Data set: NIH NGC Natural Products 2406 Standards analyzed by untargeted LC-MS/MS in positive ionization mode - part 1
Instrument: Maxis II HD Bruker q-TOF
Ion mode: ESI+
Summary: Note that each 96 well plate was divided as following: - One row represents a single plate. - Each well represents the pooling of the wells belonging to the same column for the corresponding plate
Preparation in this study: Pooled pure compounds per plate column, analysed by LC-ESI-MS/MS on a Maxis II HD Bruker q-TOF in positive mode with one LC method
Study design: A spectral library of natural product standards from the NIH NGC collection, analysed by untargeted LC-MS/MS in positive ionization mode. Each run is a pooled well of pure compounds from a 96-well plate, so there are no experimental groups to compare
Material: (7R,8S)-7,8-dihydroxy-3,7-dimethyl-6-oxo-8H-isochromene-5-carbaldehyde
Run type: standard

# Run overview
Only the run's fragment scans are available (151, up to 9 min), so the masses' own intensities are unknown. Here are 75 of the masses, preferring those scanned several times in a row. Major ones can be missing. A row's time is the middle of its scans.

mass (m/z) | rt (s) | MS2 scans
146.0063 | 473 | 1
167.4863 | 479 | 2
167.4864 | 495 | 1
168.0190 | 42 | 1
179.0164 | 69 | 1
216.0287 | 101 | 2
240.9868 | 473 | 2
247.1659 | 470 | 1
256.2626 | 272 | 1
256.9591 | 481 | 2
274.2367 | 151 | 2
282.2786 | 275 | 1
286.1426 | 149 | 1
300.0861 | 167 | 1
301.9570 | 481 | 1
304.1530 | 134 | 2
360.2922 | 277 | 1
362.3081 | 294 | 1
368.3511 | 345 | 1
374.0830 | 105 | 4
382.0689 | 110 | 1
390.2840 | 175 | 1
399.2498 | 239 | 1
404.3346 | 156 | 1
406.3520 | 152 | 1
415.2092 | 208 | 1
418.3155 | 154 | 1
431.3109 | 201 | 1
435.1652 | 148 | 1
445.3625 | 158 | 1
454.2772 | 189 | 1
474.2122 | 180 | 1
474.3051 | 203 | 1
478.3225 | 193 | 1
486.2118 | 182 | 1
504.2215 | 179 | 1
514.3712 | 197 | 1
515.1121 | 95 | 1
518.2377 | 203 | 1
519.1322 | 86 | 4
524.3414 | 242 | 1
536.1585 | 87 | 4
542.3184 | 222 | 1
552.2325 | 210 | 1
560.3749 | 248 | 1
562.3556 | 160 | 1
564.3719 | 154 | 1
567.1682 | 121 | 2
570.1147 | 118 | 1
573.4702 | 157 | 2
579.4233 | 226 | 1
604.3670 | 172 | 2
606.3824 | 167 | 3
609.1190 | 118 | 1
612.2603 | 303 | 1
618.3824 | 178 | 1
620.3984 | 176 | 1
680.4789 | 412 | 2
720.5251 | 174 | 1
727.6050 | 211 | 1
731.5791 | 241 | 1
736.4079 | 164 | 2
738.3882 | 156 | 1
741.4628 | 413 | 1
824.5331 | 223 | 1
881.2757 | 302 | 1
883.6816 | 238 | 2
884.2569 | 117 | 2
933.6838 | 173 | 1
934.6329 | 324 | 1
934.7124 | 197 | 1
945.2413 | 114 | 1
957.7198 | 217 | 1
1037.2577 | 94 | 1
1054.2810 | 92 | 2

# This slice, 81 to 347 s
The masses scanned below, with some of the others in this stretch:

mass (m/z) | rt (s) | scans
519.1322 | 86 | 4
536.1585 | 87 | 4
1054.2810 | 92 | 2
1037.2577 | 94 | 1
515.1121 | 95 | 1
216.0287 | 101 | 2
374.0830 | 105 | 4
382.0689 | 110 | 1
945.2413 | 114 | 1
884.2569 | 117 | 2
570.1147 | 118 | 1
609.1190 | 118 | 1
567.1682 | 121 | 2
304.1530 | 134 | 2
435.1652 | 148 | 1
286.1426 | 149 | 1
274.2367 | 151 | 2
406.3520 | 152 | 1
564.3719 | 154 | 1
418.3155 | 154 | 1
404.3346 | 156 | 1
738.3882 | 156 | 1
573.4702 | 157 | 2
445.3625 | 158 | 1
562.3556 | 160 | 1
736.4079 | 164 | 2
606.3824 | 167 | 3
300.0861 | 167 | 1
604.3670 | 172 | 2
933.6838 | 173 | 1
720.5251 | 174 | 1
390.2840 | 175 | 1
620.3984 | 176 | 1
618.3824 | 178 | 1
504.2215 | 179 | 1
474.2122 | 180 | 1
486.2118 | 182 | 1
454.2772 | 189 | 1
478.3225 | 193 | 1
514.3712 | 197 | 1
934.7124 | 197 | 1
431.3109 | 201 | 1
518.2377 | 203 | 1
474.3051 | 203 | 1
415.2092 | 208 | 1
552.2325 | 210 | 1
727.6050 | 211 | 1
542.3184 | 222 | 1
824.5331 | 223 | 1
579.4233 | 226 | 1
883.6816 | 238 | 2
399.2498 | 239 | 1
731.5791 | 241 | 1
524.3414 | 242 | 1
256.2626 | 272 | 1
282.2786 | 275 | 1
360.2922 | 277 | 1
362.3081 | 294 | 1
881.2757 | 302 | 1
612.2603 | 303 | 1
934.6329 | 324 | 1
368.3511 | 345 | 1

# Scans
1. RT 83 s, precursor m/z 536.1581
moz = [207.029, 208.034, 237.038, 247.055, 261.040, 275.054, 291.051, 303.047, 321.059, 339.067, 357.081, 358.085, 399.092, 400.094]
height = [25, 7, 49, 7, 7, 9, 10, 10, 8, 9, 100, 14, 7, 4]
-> Tentatively O=c1ccc2c(O)c(C3OC(CO)C(O)C(O)C3O)c(O)c(OC3OC(CO)C(O)C(O)C3O)c2o1 or a related isomer (C21H26O15, [M+NH4]+). Estimated probability 0.55. Likely class: Coumarins and derivatives.
Fragment ions: 399.092 C17H19O11+; 357.081 C15H17O10+; 291.051 C14H11O7+; 275.054 C14H11O6+; 261.040 C13H9O6+; 237.038 C11H9O6+; 207.029 C10H7O5+

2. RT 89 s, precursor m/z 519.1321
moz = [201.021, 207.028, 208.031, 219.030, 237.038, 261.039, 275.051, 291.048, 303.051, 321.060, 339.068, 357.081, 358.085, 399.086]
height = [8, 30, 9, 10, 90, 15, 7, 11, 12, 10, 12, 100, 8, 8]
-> Appears at about the same time as scan 1, and the two masses fit one molecule, C21H26O15, as [M+NH4]+ there and [M+H]+ here. Tentatively O=c1ccc2c(O)c(C3OC(CO)C(O)C(O)C3O)c(O)c(OC3OC(CO)C(O)C(O)C3O)c2o1 or a related isomer (C21H26O15, [M+H]+). Estimated probability 0.65. Likely class: Coumarins and derivatives.
Possible structures for C21H26O15 [M+H]+ (probability): O=c1ccc2c(O)c(C3OC(CO)C(O)C(O)C3O)c(O)c(OC3OC(CO)C(O)C(O)C3O)c2o1 (33%); not listed (67%)
Fragment ions: 357.081 C15H17O10+; 339.068 C15H15O9+; 321.060 C15H13O8+; 291.048 C14H11O7+; 261.039 C13H9O6+; 237.038 C11H9O6+; 219.030 C11H7O5+; 207.028 C10H7O5+

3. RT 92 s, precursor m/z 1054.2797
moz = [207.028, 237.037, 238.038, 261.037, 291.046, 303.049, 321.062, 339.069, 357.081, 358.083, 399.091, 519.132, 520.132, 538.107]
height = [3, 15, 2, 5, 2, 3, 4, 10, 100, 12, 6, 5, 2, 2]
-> Tentatively O=c1ccc2c(O)c(C3OC(CO)C(O)C(O)C3O)c(O)c(OC3OC(CO)C(O)C(O)C3O)c2o1 or a related isomer (C21H26O15, [2M+NH4]+). Another ion of the same compound would help confirm this. Estimated probability 0.57.
Fragment ions: 357.081 C15H17O10+; 321.062 C15H13O8+; 261.037 C13H9O6+; 237.037 C11H9O6+

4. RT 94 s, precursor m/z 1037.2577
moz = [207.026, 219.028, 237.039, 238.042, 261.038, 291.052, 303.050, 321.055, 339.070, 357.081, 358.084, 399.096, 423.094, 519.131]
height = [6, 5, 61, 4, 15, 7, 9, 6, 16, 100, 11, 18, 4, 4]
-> Appears at about the same time as scan 3, and the two masses fit one molecule, C21H26O15, as [2M+NH4]+ there and [2M+H]+ here. That would make the ion C42H53O30+.
Fragment ions: 357.081 C15H17O10+; 339.070 C15H15O9+; 303.050 C15H11O7+; 261.038 C13H9O6+; 237.039 C11H9O6+; 219.028 C11H7O5+; 207.026 C10H7O5+

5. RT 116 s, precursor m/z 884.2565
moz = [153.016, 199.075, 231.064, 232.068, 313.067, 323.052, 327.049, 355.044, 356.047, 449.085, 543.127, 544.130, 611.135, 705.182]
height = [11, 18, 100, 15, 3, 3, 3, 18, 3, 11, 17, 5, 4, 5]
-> C42H46NO20+; most likely C42H42O20 as [M+NH4]+. No structure assigned. Estimated probability 0.95. Likely class: Coumarins and derivatives.
Possible structures for C42H42O20 [M+NH4]+ (probability): O=C1Oc2cc(O)cc(OC3OC(CO)C(O)C(O)C3O)c2C(c2ccc(O)cc2)C1C1C(=O)Oc2cc(O)cc(OC3OC(CO)C(O)C(O)C3O)c2C1c1ccc(O)cc1 (29%); O=C1Oc2cc(OC3OC(CO)C(O)C(O)C3O)cc(O)c2C(c2ccc(O)cc2)C1C1C(=O)Oc2cc(O)cc(OC3OC(CO)C(O)C(O)C3O)c2C1c1ccc(O)cc1 (in silico) (4%); not listed (67%)
Fragment ions: 543.127 C30H23O10+; 355.044 C18H11O8+; 231.064 C13H11O4+; 199.075 C13H11O2+

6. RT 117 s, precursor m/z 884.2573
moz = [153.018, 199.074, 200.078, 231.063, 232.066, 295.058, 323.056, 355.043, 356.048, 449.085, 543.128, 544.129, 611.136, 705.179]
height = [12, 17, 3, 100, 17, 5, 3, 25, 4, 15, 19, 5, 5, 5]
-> C42H46NO20+; most likely C42H42O20 as [M+NH4]+. No structure assigned. Estimated probability 0.95. Likely class: Coumarins and derivatives.
Possible structures for C42H42O20 [M+NH4]+ (probability): O=C1Oc2cc(O)cc(OC3OC(CO)C(O)C(O)C3O)c2C(c2ccc(O)cc2)C1C1C(=O)Oc2cc(O)cc(OC3OC(CO)C(O)C(O)C3O)c2C1c1ccc(O)cc1 (29%); O=C1Oc2cc(OC3OC(CO)C(O)C(O)C3O)cc(O)c2C(c2ccc(O)cc2)C1C1C(=O)Oc2cc(O)cc(OC3OC(CO)C(O)C(O)C3O)c2C1c1ccc(O)cc1 (in silico) (4%); not listed (67%)
Fragment ions: 611.136 C30H27O14+; 543.128 C30H23O10+; 295.058 C17H11O5+; 231.063 C13H11O4+; 199.074 C13H11O2+; 153.018 C7H5O4+

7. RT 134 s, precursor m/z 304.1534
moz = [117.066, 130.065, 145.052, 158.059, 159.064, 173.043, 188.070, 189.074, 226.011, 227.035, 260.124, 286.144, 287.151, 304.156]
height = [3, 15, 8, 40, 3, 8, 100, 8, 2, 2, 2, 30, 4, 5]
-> C17H22NO4+; most likely C17H21NO4 as [M+H]+. No structure assigned. Estimated probability 0.91.
Fragment ions: 304.156 C17H22NO4+ (precursor); 286.144 C17H20NO3+ loss of H2O; 188.070 C11H10NO2+; 158.059 C10H8NO+; 130.065 C9H8N+

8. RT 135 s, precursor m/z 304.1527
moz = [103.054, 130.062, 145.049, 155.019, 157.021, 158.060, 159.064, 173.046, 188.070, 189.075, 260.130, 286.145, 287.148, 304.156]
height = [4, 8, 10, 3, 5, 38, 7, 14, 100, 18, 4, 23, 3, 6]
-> C17H22NO4+; most likely C17H21NO4 as [M+H]+. No structure assigned. Estimated probability 0.91.
Fragment ions: 304.156 C17H22NO4+ (precursor); 286.145 C17H20NO3+ loss of H2O; 260.130 C15H18NO3+ loss of C2H4O; 188.070 C11H10NO2+; 158.060 C10H8NO+; 145.049 C6H9O4+

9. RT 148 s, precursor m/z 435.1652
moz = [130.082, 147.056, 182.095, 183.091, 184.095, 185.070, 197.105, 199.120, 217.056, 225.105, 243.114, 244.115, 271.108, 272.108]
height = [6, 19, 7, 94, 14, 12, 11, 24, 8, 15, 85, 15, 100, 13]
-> [M+H]+ of C23H22N4O5, probably Tryptoquivaline Q, CC1(C)NC2N(C1=O)c1ccccc1C2(O)CC(C(=O)O)n1cnc2ccccc2c1=O. Estimated probability 0.71. Likely class: Diazanaphthalenes.
Possible structures for C23H22N4O5 [M+H]+ (probability): Tryptoquivaline Q, CC1(C)NC2N(C1=O)c1ccccc1C2(O)CC(C(=O)O)n1cnc2ccccc2c1=O (71%); not listed (29%)
Fragment ions: 272.108 C19H14NO+; 271.108 C15H15N2O3+; 225.105 C14H13N2O+; 217.056 C6H9N4O5+; 199.120 C8H15N4O2+; 185.070 C11H9N2O+; 183.091 C12H11N2+; 182.095 C13H12N+; 147.056 C8H7N2O+ (*n1cnc2ccccc2c1=O)

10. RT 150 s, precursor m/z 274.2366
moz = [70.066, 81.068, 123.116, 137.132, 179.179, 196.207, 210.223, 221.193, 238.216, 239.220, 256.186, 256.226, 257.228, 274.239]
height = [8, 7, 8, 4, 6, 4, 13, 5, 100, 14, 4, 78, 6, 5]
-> Tentative composition C15H32NO3+. Estimated probability 0.67.
Fragment ions: 274.239 C15H32NO3+ (precursor); 256.226 C15H30NO2+ loss of H2O; 238.216 C15H28NO+ loss of 2 H2O; 210.223 C14H28N+ loss of CH2O2 + H2O; 196.207 C13H26N+ loss of C2H6O3; 179.179 C13H23+; 137.132 C10H17+; 123.116 C9H15+; 81.068 C6H9+; 70.066 C4H8N+

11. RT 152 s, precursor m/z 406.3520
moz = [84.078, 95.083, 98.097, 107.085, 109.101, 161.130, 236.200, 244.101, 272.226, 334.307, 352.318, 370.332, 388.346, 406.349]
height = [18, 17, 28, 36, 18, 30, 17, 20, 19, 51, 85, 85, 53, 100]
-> Tentatively 2-amino-12,16-dimethylicosane-3,5,10,14,15-pentol, CCCCC(C)C(O)C(O)CC(C)CC(O)CCCCC(O)CC(O)C(C)N or a related isomer (C22H47NO5, [M+H]+). Estimated probability 0.68.
Fragment ions: 406.349 C22H48NO5+ (precursor); 388.346 C22H46NO4+ loss of H2O; 370.332 C22H44NO3+ loss of 2 H2O; 352.318 C22H42NO2+ loss of 3 H2O; 334.307 C22H40NO+; 109.101 C8H13+; 107.085 C8H11+; 98.097 C6H12N+

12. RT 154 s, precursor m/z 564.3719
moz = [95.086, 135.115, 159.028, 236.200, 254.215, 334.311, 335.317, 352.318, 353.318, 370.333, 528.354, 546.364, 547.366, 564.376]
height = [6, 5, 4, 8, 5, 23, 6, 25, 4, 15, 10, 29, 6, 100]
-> C28H54NO10+; most likely C28H53NO10 as [M+H]+. No structure assigned. Estimated probability 0.95. Likely class: Carboxylic acids and derivatives.
Possible structures for C28H53NO10 [M+H]+ (probability): CCCCC(C)C(O)C(CC(C)CC(O)CCCCC(O)CC(O)C(C)N)OC(=O)CC(CC(=O)O)C(=O)O (14%); CCCCC(C)C(OC(=O)CC(CC(=O)O)C(=O)O)C(O)CC(C)CC(O)CCCCC(O)CC(O)C(C)N (12%); CCCCC(C)C(O)C(CC(C)CC(O)CCCCCC(O)C(O)C(C)N)OC(=O)CC(CC(=O)O)C(=O)O (6%); not listed (68%)
Fragment ions: 564.376 C28H54NO10+ (precursor); 546.364 C28H52NO9+ loss of H2O; 528.354 C28H50NO8+ loss of 2 H2O; 370.333 C22H44NO3+; 353.318 C26H41+; 352.318 C22H42NO2+; 334.311 C22H40NO+; 236.200 C15H26NO+; 159.028 C6H7O5+; 135.115 C10H15+; 95.086 C7H11+

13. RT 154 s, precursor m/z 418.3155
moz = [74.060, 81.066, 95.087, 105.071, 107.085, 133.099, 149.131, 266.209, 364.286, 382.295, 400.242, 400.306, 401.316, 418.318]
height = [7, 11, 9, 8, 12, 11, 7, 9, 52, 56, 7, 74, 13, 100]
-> Tentative composition C22H44NO6+. Estimated probability 0.59.
Fragment ions: 418.318 C22H44NO6+ (precursor); 400.306 C22H42NO5+ loss of H2O; 382.295 C22H40NO4+ loss of 2 H2O; 364.286 C22H38NO3+ loss of 3 H2O; 149.131 C11H17+; 107.085 C8H11+; 105.071 C8H9+; 95.087 C7H11+; 74.060 C3H8NO+

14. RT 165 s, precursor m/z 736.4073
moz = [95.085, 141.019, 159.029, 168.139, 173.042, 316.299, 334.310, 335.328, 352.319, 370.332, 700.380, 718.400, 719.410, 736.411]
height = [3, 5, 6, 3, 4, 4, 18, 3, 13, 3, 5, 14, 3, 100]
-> C35H62NO15+; most likely C35H61NO15 as [M+H]+. No structure assigned. Estimated probability 0.76. Likely class: Carboxylic acids and derivatives.
Fragment ions: 736.411 C35H62NO15+ (precursor); 718.400 C35H60NO14+ loss of H2O; 370.332 C22H44NO3+; 352.319 C22H42NO2+; 335.328 C23H43O+; 334.310 C22H40NO+; 316.299 C22H38N+; 168.139 C10H18NO+; 159.029 C6H7O5+; 141.019 C6H5O4+; 95.085 C7H11+

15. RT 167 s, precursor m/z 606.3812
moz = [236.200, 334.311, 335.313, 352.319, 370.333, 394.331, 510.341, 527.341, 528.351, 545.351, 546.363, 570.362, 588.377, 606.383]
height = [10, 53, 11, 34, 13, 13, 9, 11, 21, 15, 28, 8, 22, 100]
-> C30H56NO11+; most likely C30H55NO11 as [M+H]+. No structure assigned. Estimated probability 0.81.
Fragment ions: 606.383 C30H56NO11+ (precursor); 588.377 C30H54NO10+ loss of H2O; 570.362 C30H52NO9+ loss of 2 H2O; 546.363 C28H52NO9+ loss of C2H4O2; 528.351 C28H50NO8+ loss of C2H6O3; 527.341 C25H51O11+ loss of C5H5N; 510.341 C28H48NO7+; 394.331 C24H44NO3+; 370.333 C22H44NO3+; 352.319 C22H42NO2+; 334.311 C22H40NO+; 236.200 C15H26NO+

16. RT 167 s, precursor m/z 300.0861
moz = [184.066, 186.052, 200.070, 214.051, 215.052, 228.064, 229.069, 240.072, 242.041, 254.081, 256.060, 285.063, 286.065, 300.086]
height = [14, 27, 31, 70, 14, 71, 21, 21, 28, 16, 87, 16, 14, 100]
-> Tentative composition C16H14NO5+. Estimated probability 0.57.
Possible structures for C16H13NO5 [M+H]+ (probability): 8-O-methylbostrycoidin, COc1cc(OC)c2c(c1O)C(=O)c1cc(C)ncc1C2=O (13%); not listed (87%)
Fragment ions: 300.086 C16H14NO5+ (precursor); 256.060 C14H10NO4+ loss of C2H4O; 254.081 C15H12NO3+ loss of CH2O2; 228.064 C13H10NO3+ loss of C3H4O2; 214.051 C12H8NO3+ loss of C4H6O2; 200.070 C12H10NO2+

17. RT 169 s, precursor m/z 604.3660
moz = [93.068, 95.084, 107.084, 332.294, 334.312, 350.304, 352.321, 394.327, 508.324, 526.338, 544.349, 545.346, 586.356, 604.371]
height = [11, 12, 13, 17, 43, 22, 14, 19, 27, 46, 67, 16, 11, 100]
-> C30H54NO11+; most likely C30H53NO11 as [M+H]+. No structure assigned. Estimated probability 0.74.
Possible structures for C30H53NO11 [M+H]+ (probability): CCCCC(C)C(=O)C(CC(C)CC(O)CCCCC(O)CC(O)C(C)NC(C)=O)OC(=O)CC(CC(=O)O)C(=O)O (39%); not listed (61%)
Fragment ions: 604.371 C30H54NO11+ (precursor); 586.356 C30H52NO10+ loss of H2O; 544.349 C28H50NO9+ loss of C2H4O2; 526.338 C28H48NO8+ loss of C2H6O3; 508.324 C28H46NO7+; 394.327 C24H44NO3+; 352.321 C22H42NO2+; 350.304 C22H40NO2+; 334.312 C22H40NO+; 332.294 C22H38NO+; 107.084 C8H11+; 95.084 C7H11+

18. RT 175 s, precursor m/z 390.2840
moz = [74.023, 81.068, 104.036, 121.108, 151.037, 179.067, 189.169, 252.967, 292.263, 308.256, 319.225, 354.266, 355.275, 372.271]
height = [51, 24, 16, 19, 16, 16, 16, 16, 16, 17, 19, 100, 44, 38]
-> Tentative composition C20H40NO6+. Estimated probability 0.58.
Possible structures for C20H39NO6 [M+H]+ (probability): sphingofungin B, CCCCCCC(O)CCCCCCC=CC(O)C(O)C(O)C(N)C(=O)O (43%); not listed (57%)
Fragment ions: 372.271 C20H38NO5+ loss of H2O; 354.266 C20H36NO4+ loss of 2 H2O; 319.225 C20H31O3+; 308.256 C19H34NO2+; 292.263 C19H34NO+; 151.037 C8H7O3+; 104.036 C3H6NO3+; 74.023 C2H4NO2+

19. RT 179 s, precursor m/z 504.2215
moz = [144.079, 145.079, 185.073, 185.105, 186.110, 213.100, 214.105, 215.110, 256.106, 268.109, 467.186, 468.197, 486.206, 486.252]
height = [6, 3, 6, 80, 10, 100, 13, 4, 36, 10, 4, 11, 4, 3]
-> C27H30N5O5+; most likely C27H29N5O5 as [M+H]+. No structure assigned. Estimated probability 0.84. Likely class: Diazanaphthalenes.
Possible structures for C27H29N5O5 [M+H]+ (probability): Scequinadoline I, CC(C)C1(O)NC(=O)C(CC2(O)c3ccccc3N3C(=O)C(C)(C)NC32)n2c1nc1ccccc1c2=O (11%); not listed (89%)

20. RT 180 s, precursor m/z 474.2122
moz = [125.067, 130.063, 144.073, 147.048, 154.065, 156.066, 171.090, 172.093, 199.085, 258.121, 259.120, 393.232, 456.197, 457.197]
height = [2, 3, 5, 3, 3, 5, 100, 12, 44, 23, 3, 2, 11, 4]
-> [M+H]+ of C26H27N5O4, probably Fiscalin A, CC1NC2N(C1=O)c1ccccc1C2(O)CC1C(O)=NC(C(C)C)c2nc3ccccc3c(=O)n21. Estimated probability 0.73. Likely class: Diazanaphthalenes.
Possible structures for C26H27N5O4 [M+H]+ (probability): Fiscalin A, CC1NC2N(C1=O)c1ccccc1C2(O)CC1C(O)=NC(C(C)C)c2nc3ccccc3c(=O)n21 (73%); not listed (27%)
Fragment ions: 171.090 C11H11N2+; 156.066 C7H10NO3+

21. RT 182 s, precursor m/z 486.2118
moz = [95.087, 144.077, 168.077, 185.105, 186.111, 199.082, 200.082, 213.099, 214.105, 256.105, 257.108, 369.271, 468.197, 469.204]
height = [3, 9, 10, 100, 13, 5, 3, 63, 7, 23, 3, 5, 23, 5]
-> Appears at about the same time as scan 19, and the two masses fit one molecule, C27H29N5O5, as [M+H]+ there and [M+H-H2O]+ here. So this ion is probably C27H28N5O4+.
Fragment ions: 256.105 C9H14N5O4+; 213.099 C8H13N4O3+; 199.082 C7H11N4O3+; 168.077 C7H10N3O2+; 144.077 C5H10N3O2+

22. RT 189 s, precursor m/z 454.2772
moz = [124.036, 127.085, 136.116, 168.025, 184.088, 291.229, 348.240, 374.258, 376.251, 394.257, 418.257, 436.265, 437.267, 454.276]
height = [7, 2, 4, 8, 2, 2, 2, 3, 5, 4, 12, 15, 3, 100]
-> [M+Na]+ of C22H41NO7; probably 4-acetyloxy-2-amino-3,5,14-trihydroxyicos-6-enoic acid, CCCCCCC(O)CCCCCCC=CC(O)C(OC(C)=O)C(O)C(N)C(=O)O or a near isomer. Estimated probability 0.81. Likely class: Fatty Acyls.
Fragment ions: 454.276 C22H41NNaO7+ (precursor); 436.265 C22H39NNaO6+ loss of H2O; 394.257 C20H37NNaO5+ loss of C2H4O2; 376.251 C22H34NO4+; 374.258 C19H36NO6+ loss of C3H5NaO; 348.240 C17H34NO6+; 168.025 C5H7NNaO4+; 124.036 C4H7NNaO2+

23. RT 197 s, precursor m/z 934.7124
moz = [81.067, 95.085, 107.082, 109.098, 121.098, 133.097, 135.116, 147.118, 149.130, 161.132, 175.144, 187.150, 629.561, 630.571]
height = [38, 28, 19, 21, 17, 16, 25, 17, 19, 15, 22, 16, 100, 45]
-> Ion formula C51H100NO13+; adduct and structure open. Estimated probability 0.94. Likely class: Prenol lipids.
Fragment ions: 630.571 C37H76NO6+; 187.150 C14H19+; 161.132 C12H17+; 147.118 C11H15+; 135.116 C10H15+; 95.085 C7H11+

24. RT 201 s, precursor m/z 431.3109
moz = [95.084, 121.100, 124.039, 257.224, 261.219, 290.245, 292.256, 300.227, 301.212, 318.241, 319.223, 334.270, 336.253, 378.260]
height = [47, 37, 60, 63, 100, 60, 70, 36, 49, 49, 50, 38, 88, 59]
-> Tentative composition C22H43N2O6+. Estimated probability 0.80.
Fragment ions: 378.260 C22H36NO4+ loss of 2 H2O + NH3; 336.253 C20H34NO3+; 319.223 C15H31N2O5+; 318.241 C20H32NO2+; 301.212 C15H29N2O4+; 261.219 C13H29N2O3+; 124.039 C6H6NO2+; 121.100 C9H13+

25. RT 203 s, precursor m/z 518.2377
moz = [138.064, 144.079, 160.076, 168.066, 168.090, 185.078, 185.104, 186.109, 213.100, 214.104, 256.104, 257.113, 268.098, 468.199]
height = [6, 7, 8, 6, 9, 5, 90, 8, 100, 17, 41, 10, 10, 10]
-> [M+H]+ of C28H31N5O5, probably Fiscalin F, COC1(C(C)C)NC(=O)C(CC2(O)c3ccccc3N3C(=O)C(C)(C)NC32)n2c1nc1ccccc1c2=O. Estimated probability 0.70. Likely class: Diazanaphthalenes.
Possible structures for C28H31N5O5 [M+H]+ (probability): Fiscalin F, COC1(C(C)C)NC(=O)C(CC2(O)c3ccccc3N3C(=O)C(C)(C)NC32)n2c1nc1ccccc1c2=O (70%); not listed (30%)
Fragment ions: 468.199 C27H26N5O3+; 268.098 C16H14NO3+; 257.113 C11H17N2O5+; 256.104 C9H14N5O4+; 185.104 C7H13N4O2+; 168.066 C8H10NO3+; 160.076 C10H10NO+; 144.079 C10H10N+

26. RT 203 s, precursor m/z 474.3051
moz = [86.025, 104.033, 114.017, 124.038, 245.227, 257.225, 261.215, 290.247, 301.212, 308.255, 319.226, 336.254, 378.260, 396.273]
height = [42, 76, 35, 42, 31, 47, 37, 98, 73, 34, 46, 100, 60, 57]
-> Tentative composition C24H44NO8+. Estimated probability 0.80.
Fragment ions: 396.273 C22H38NO5+ loss of C2H6O3; 336.254 C20H34NO3+; 290.247 C19H32NO+; 257.225 C19H29+; 245.227 C18H29+; 124.038 C6H6NO2+; 114.017 C4H4NO3+; 104.033 C3H6NO3+; 86.025 C3H4NO2+

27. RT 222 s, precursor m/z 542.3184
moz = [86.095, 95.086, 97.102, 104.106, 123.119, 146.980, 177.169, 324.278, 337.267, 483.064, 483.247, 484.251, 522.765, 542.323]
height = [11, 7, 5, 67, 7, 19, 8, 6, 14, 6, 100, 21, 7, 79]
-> C26H50NNaO7P+; most likely C26H50NO7P as [M+Na]+. No structure assigned. Estimated probability 0.94. Likely class: Glycerophospholipids.
Fragment ions: 542.323 C26H50NNaO7P+ (precursor); 483.247 C23H41NaO7P+ loss of C3H9N; 104.106 C5H14NO+; 97.102 C7H13+; 95.086 C7H11+; 86.095 C5H12N+

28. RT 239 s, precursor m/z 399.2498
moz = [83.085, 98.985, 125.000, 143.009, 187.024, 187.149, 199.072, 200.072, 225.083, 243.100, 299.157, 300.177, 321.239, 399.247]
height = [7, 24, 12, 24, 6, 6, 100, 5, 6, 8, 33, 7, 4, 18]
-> [M+H]+ of C18H39O7P, probably Tri(butoxyethyl)phosphate, CCCCOCCOP(=O)(OCCOCCCC)OCCOCCCC. Estimated probability 0.76. Likely class: Organic phosphoric acids and derivatives.
Possible structures for C18H39O7P [M+H]+ (probability): Tri(butoxyethyl)phosphate, CCCCOCCOP(=O)(OCCOCCCC)OCCOCCCC (76%); not listed (24%)
Fragment ions: 399.247 C18H40O7P+ (precursor); 243.100 C8H20O6P+; 199.072 C6H16O5P+; 187.149 C14H19+; 143.009 C2H8O5P+; 125.000 C2H6O4P+; 98.985 H4O4P+; 83.085 C6H11+

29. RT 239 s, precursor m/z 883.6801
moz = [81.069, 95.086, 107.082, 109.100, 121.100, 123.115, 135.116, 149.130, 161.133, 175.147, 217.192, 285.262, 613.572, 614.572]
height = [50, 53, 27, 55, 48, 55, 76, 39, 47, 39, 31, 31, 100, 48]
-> C51H95O11+; most likely C51H94O11 as [M+H]+. No structure assigned. Estimated probability 0.81. Likely class: Prenol lipids.
Fragment ions: 613.572 C38H77O5+; 175.147 C13H19+; 161.133 C12H17+; 135.116 C10H15+; 123.115 C9H15+; 121.100 C9H13+; 109.100 C8H13+; 95.086 C7H11+; 81.069 C6H9+

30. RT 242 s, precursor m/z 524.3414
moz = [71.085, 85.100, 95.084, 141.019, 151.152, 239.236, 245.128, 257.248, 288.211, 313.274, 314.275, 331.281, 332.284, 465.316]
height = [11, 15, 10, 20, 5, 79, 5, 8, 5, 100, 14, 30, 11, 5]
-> C25H50NO10+; most likely C25H46O10 as [M+NH4]+. No structure assigned. Estimated probability 0.92. Likely class: Fatty Acyls.
Possible structures for C25H46O10 [M+NH4]+ (probability): CCCCCCCCCCCCCCCC(=O)OCC(O)COC1OC(C(=O)O)C(O)C(O)C1O (in silico) (15%); CCCCCCCCCCCCCCCC(=O)OCC(CO)OC1OC(C(=O)O)C(O)C(O)C1O (in silico) (5%); not listed (80%)
Fragment ions: 331.281 C19H39O4+; 313.274 C19H37O3+; 257.248 C16H33O2+; 239.236 C16H31O+; 141.019 C6H5O4+; 95.084 C7H11+; 85.100 C6H13+; 71.085 C5H11+

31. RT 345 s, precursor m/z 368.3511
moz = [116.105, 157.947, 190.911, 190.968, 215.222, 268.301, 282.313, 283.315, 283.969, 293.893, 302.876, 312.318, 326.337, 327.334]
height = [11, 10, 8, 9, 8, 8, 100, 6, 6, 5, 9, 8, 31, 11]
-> Ion formula C23H46NO2+; adduct and structure open. Estimated probability 0.99.
Fragment ions: 282.313 C19H40N+ loss of C4H6O2; 268.301 C18H38N+

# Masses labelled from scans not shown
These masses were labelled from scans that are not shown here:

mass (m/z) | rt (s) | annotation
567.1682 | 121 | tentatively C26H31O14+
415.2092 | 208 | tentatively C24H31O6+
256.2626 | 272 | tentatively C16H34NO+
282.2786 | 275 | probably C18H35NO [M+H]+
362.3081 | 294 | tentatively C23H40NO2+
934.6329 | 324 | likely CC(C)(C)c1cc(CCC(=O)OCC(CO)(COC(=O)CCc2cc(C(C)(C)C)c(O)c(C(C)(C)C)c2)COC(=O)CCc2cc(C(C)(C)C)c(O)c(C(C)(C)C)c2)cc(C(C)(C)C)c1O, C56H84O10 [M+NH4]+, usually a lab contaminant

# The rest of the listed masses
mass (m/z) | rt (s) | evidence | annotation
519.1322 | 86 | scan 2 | tentatively O=c1ccc2c(O)c(C3OC(CO)C(O)C(O)C3O)c(O)c(OC3OC(CO)C(O)C(O)C3O)c2o1 or an isomer, C21H26O15 [M+H]+
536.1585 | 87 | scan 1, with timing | probably [M+NH4]+ of the molecule that gives 519.1322 (C21H26O15)
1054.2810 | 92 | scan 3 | tentatively O=c1ccc2c(O)c(C3OC(CO)C(O)C(O)C3O)c(O)c(OC3OC(CO)C(O)C(O)C3O)c2o1 or an isomer, C21H26O15 [2M+NH4]+
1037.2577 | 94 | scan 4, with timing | probably [2M+H]+ of the molecule that gives 1054.2810 (C21H26O15)
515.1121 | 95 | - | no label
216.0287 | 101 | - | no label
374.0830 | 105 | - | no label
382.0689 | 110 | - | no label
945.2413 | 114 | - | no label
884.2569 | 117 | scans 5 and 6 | probably C42H42O20 [M+NH4]+
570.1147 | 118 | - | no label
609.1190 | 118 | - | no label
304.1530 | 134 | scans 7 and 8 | probably C17H21NO4 [M+H]+
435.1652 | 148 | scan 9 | likely Tryptoquivaline Q, C23H22N4O5 [M+H]+
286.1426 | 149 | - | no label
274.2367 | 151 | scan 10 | tentatively C15H32NO3+
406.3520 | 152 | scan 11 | tentatively 2-amino-12,16-dimethylicosane-3,5,10,14,15-pentol or an isomer, C22H47NO5 [M+H]+
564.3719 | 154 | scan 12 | probably C28H53NO10 [M+H]+
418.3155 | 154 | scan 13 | tentatively C22H44NO6+
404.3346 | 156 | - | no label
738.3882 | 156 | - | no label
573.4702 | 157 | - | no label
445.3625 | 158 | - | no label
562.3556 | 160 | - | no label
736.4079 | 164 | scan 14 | probably C35H61NO15 [M+H]+
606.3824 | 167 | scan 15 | probably C30H55NO11 [M+H]+
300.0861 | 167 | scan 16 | tentatively C16H14NO5+
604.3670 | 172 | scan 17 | probably C30H53NO11 [M+H]+
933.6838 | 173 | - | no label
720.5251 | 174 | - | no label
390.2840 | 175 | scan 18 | tentatively C20H40NO6+
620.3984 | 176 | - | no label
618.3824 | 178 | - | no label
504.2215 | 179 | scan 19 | probably C27H29N5O5 [M+H]+
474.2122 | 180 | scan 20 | likely Fiscalin A, C26H27N5O4 [M+H]+
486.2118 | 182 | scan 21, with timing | probably [M+H-H2O]+ of the molecule that gives 504.2215 (C27H29N5O5)
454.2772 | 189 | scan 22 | likely 4-acetyloxy-2-amino-3,5,14-trihydroxyicos-6-enoic acid or an isomer, C22H41NO7 [M+Na]+
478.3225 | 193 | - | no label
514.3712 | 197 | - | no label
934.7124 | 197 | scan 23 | C51H100NO13+
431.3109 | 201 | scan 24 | tentatively C22H43N2O6+
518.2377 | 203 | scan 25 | likely Fiscalin F, C28H31N5O5 [M+H]+
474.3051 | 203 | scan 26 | tentatively C24H44NO8+
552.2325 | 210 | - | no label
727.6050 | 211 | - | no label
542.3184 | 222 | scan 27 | probably C26H50NO7P [M+Na]+
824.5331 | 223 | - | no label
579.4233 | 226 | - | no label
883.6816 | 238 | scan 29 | probably C51H94O11 [M+H]+
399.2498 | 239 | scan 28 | likely Tri(butoxyethyl)phosphate, C18H39O7P [M+H]+, usually a lab contaminant
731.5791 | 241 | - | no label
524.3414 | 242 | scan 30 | probably C25H46O10 [M+NH4]+
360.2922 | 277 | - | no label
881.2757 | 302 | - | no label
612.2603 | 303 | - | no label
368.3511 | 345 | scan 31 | C23H46NO2+

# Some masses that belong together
- At 86 s, 2 masses probably come from one molecule, tentatively O=c1ccc2c(O)c(C3OC(CO)C(O)C(O)C3O)c(O)c(OC3OC(CO)C(O)C(O)C3O)c2o1 or an isomer (C21H26O15): 519.1322 [M+H]+ and 536.1585 [M+NH4]+.
- At 92 s, 2 masses probably come from one molecule, tentatively O=c1ccc2c(O)c(C3OC(CO)C(O)C(O)C3O)c(O)c(OC3OC(CO)C(O)C(O)C3O)c2o1 or an isomer (C21H26O15): 1054.2810 [2M+NH4]+ and 1037.2577 [2M+H]+.
- At 179 s, 2 masses probably come from one molecule, C27H29N5O5: 504.2215 [M+H]+ and 486.2118 [M+H-H2O]+.